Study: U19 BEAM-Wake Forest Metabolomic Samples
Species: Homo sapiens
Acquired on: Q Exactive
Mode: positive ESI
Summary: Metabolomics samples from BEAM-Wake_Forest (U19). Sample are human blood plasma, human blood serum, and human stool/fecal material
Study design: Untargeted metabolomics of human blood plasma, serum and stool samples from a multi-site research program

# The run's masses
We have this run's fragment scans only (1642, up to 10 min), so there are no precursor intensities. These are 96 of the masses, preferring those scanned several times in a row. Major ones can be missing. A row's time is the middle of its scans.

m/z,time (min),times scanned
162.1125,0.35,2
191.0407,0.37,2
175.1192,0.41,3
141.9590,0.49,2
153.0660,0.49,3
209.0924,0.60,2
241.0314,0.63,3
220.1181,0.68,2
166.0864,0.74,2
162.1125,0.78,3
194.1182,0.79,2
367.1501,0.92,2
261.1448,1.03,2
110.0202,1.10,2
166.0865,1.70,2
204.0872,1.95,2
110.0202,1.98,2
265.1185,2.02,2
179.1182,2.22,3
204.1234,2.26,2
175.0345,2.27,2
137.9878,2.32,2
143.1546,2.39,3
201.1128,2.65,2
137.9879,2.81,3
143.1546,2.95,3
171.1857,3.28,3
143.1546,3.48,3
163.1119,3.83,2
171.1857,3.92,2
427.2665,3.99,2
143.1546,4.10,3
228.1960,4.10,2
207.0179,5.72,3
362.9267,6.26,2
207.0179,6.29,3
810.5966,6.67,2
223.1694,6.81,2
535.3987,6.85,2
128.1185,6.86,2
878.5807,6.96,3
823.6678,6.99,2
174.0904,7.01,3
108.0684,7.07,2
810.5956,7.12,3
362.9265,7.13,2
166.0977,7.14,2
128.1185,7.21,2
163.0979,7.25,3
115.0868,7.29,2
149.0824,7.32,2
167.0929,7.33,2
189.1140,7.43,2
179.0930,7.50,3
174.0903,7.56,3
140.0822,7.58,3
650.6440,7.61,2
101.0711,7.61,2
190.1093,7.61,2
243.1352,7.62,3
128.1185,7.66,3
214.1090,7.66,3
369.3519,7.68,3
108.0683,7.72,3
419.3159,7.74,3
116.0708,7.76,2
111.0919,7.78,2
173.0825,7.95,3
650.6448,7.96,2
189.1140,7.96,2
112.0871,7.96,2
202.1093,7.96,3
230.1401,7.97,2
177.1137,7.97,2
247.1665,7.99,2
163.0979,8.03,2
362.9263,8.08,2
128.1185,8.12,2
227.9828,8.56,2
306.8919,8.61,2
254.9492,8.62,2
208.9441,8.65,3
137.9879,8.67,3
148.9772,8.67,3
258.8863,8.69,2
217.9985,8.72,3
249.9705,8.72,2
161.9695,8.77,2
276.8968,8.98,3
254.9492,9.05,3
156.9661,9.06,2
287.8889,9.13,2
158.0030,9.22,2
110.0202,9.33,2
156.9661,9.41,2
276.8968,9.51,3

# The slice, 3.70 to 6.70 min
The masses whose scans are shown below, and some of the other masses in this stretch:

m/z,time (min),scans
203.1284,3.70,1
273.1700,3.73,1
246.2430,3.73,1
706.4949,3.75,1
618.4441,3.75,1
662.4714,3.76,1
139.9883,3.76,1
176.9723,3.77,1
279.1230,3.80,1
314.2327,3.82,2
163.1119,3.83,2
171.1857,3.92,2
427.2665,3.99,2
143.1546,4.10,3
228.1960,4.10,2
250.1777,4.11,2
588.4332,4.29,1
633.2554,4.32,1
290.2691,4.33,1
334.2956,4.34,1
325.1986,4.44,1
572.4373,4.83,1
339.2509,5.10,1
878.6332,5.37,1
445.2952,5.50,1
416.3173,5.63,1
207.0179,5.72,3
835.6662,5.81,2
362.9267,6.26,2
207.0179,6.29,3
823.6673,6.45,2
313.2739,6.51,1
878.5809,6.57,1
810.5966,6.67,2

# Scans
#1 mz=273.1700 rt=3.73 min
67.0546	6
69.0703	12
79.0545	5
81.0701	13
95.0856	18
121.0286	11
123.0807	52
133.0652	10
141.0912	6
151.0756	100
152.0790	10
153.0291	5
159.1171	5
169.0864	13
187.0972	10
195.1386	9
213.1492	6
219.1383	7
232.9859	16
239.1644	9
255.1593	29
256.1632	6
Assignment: Ion C14H25O5+, likely [M+H]+ of C14H24O5; structure open.
Peaks: m/z 255.1593 C14H23O4+ (H2O lost); m/z 219.1383 C14H19O2+ (3 H2O lost); m/z 213.1492 C12H21O3+ (C2H4O2 lost); m/z 195.1386 C12H19O2+ (C2H6O3 lost); m/z 187.0972 C9H15O4+ (C5H10O lost); m/z 169.0864 C9H13O3+; m/z 159.1171 C12H15+; m/z 141.0912 C8H13O2+; m/z 133.0652 C9H9O+; m/z 123.0807 C8H11O+; m/z 121.0286 C7H5O2+; m/z 95.0856 C7H11+; m/z 81.0701 C6H9+; m/z 79.0545 C6H7+; m/z 69.0703 C5H9+; m/z 67.0546 C5H7+

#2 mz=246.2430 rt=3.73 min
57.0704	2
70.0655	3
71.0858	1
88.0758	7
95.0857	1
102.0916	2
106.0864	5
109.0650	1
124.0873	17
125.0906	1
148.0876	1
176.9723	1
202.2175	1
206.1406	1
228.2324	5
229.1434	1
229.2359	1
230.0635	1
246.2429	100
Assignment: Ion formula C14H32NO2+; adduct and structure open. Likely class: Fatty Acyls.
Peaks: m/z 246.2429 C14H32NO2+ (precursor); m/z 228.2324 C14H30NO+ (H2O lost); m/z 71.0858 C5H11+; m/z 57.0704 C4H9+

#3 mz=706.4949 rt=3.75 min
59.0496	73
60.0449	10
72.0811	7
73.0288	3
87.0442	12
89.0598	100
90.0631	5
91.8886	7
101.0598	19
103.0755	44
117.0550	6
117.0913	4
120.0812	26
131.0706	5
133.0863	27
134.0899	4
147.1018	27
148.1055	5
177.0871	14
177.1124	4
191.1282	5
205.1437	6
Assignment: Ion formula probably C33H72NO14+.
Peaks: m/z 205.1437 C10H21O4+; m/z 191.1282 C9H19O4+; m/z 147.1018 C7H15O3+; m/z 133.0863 C6H13O3+; m/z 131.0706 C6H11O3+; m/z 117.0913 C6H13O2+; m/z 117.0550 C5H9O3+; m/z 103.0755 C5H11O2+; m/z 101.0598 C5H9O2+; m/z 89.0598 C4H9O2+; m/z 87.0442 C4H7O2+; m/z 59.0496 C3H7O+

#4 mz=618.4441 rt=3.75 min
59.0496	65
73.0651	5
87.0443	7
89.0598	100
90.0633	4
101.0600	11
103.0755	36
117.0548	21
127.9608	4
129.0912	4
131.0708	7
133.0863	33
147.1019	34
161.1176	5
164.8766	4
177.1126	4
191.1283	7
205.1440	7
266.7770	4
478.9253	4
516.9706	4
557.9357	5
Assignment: Ion C29H64NO12+, likely [M+NH4]+ of C29H60O12; structure open. Likely class: Organooxygen compounds.
Candidates for C29H60O12 [M+NH4]+, with the chance of each: CCCCCCOCCOCCOCCOCCOCCOCCOCCOCCOCCOCCOCCOC: 44%; other: 56%
Peaks: m/z 205.1440 C10H21O4+; m/z 191.1283 C9H19O4+; m/z 177.1126 C8H17O4+; m/z 161.1176 C8H17O3+; m/z 147.1019 C7H15O3+; m/z 133.0863 C6H13O3+; m/z 131.0708 C6H11O3+; m/z 129.0912 C7H13O2+; m/z 117.0548 C5H9O3+; m/z 103.0755 C5H11O2+; m/z 101.0600 C5H9O2+; m/z 89.0598 C4H9O2+; m/z 87.0443 C4H7O2+; m/z 73.0651 C4H9O+; m/z 59.0496 C3H7O+

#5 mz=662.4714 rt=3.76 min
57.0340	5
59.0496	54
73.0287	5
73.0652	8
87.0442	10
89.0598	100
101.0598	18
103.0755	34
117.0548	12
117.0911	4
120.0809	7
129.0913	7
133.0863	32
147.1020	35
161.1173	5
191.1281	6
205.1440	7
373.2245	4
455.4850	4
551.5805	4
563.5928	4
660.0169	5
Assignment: Ion formula probably C31H68NO13+. Likely class: Organooxygen compounds.
Candidates for C31H64O13 [M+NH4]+, with the chance of each: CCCCCCOCCOCCOCCOCCOCCOCCOCCOCCOCCOCCOCCOCCOC: 49%; other: 51%
Peaks: m/z 205.1440 C10H21O4+; m/z 191.1281 C9H19O4+; m/z 161.1173 C8H17O3+; m/z 147.1020 C7H15O3+; m/z 133.0863 C6H13O3+; m/z 129.0913 C7H13O2+; m/z 117.0548 C5H9O3+; m/z 103.0755 C5H11O2+; m/z 101.0598 C5H9O2+; m/z 89.0598 C4H9O2+; m/z 87.0442 C4H7O2+; m/z 73.0652 C4H9O+; m/z 73.0287 C3H5O2+; m/z 59.0496 C3H7O+; m/z 57.0340 C3H5O+

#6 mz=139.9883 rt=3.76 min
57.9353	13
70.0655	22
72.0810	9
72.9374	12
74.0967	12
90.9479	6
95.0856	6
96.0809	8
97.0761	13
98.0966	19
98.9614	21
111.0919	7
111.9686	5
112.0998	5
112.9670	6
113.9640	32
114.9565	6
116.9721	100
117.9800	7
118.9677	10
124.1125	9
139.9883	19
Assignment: Likely inorganic or metal-containing ion.

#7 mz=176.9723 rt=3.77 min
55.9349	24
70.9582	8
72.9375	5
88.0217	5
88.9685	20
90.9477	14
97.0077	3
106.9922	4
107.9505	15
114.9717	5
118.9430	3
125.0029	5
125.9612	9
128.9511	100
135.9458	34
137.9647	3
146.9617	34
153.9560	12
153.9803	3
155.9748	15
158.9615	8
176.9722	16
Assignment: Likely inorganic or metal-containing ion.

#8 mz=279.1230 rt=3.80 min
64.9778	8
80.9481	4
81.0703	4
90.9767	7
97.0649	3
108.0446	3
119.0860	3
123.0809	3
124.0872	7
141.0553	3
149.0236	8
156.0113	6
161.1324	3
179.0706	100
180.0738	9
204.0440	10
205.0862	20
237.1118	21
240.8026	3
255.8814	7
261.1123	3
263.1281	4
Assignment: Ion C15H19O5+, likely [M+H]+ of C15H18O5; structure open.
Peaks: m/z 237.1118 C13H17O4+ (C2H2O lost); m/z 205.0862 C12H13O3+ (C3H6O2 lost); m/z 179.0706 C10H11O3+; m/z 149.0236 C8H5O3+

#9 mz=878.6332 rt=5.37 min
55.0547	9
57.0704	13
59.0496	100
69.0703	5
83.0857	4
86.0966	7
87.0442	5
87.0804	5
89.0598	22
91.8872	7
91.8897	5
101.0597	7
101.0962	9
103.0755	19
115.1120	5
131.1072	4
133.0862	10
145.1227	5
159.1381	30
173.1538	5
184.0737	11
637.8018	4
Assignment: By mass alone: 159.1381 C9H19O2+, 145.1227 C8H17O2+, 133.0862 C6H13O3+, 115.1120 C7H15O+, 103.0755 C5H11O2+, 101.0962 C6H13O+, 101.0597 C5H9O2+, 89.0598 C4H9O2+, 86.0966 C5H12N+, 59.0496 C3H7O+, 57.0704 C4H9+, 55.0547 C4H7+. Possible markers: 89.0598 (polyethylene glycol unit).

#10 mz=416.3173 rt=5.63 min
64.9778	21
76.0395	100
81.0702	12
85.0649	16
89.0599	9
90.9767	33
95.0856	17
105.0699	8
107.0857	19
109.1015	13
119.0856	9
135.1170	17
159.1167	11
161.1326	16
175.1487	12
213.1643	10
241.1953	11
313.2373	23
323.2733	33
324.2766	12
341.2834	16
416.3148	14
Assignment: [M+H-H2O]+ of C26H43NO4; probably Glycolithocholic acid, CC(CCC(=O)NCC(=O)O)C1CCC2C3CCC4CC(O)CCC4(C)C3CCC12C or a near isomer. Likely class: Steroids and steroid derivatives.
Candidates, with the chance of each: Glycolithocholic acid, CC(CCC(=O)NCC(=O)O)C1CCC2C3CCC4CC(O)CCC4(C)C3CCC12C as [M+H-H2O]+: 24%; CC(CCC(=O)NCC(=O)O)C1CCC2C3CCC4CC=CCC4(C)C3CCC12C as [M+H]+ (in silico): 3%; other: 73%
Peaks: m/z 416.3148 C26H42NO3+ (precursor); m/z 323.2733 C24H35+ (C2H7NO3 lost); m/z 241.1953 C18H25+; m/z 213.1643 C16H21+; m/z 175.1487 C13H19+; m/z 161.1326 C12H17+; m/z 159.1167 C12H15+; m/z 135.1170 C10H15+; m/z 119.0856 C9H11+; m/z 109.1015 C8H13+; m/z 107.0857 C8H11+; m/z 105.0699 C8H9+; m/z 95.0856 C7H11+; m/z 85.0649 C5H9O+; m/z 81.0702 C6H9+; m/z 76.0395 C2H6NO2+

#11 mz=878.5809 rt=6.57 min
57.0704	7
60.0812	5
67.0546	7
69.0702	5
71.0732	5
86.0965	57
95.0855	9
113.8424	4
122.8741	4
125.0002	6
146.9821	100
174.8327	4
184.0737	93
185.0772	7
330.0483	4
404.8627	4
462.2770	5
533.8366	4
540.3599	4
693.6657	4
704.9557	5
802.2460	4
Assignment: By mass alone: 95.0855 C7H11+, 86.0965 C5H12N+, 69.0702 C5H9+, 67.0546 C5H7+, 57.0704 C4H9+.

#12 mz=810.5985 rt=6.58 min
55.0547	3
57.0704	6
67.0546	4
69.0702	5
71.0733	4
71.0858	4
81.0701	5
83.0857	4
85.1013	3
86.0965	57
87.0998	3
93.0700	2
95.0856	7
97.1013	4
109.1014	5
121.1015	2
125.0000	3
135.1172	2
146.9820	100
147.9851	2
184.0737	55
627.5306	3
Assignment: Ion formula probably C46H85NO8P+. This scan alone may not settle the call.
Peaks: m/z 184.0737 C5H15NO4P+; m/z 109.1014 C8H13+; m/z 95.0856 C7H11+; m/z 86.0965 C5H12N+; m/z 83.0857 C6H11+; m/z 81.0701 C6H9+; m/z 69.0702 C5H9+; m/z 67.0546 C5H7+; m/z 57.0704 C4H9+

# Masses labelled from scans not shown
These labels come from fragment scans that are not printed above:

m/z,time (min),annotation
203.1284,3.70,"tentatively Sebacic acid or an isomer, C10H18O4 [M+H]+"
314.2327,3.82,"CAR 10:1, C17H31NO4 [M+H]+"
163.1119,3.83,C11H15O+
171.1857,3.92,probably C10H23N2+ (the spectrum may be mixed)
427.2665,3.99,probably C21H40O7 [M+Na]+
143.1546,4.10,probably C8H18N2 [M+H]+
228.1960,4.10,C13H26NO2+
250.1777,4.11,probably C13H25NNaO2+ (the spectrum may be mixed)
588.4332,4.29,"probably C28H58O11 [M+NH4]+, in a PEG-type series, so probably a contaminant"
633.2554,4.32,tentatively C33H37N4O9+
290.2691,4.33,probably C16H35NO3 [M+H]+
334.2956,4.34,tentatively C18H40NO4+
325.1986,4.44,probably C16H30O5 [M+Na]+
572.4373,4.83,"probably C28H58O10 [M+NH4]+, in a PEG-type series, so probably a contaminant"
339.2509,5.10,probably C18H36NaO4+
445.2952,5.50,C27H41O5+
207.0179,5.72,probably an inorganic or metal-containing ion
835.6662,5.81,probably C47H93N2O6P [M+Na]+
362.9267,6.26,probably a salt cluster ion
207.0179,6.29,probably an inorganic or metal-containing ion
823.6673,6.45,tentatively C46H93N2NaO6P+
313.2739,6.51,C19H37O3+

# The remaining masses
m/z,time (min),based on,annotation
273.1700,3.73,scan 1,probably C14H24O5 [M+H]+
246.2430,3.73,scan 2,C14H32NO2+
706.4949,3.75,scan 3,tentatively C33H72NO14+
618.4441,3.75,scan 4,probably C29H60O12 [M+NH4]+
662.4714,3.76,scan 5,tentatively C31H68NO13+
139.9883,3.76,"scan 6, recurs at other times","probably an inorganic or metal-containing ion (perhaps background, or a peak's tail)"
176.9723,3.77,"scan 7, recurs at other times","probably an inorganic or metal-containing ion (perhaps background, or a peak's tail)"
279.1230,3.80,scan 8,probably C15H18O5 [M+H]+
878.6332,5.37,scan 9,unknown
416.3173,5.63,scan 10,"likely Glycolithocholic acid or an isomer, C26H43NO4 [M+H-H2O]+"
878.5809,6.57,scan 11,unknown
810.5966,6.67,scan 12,tentatively C46H85NO8P+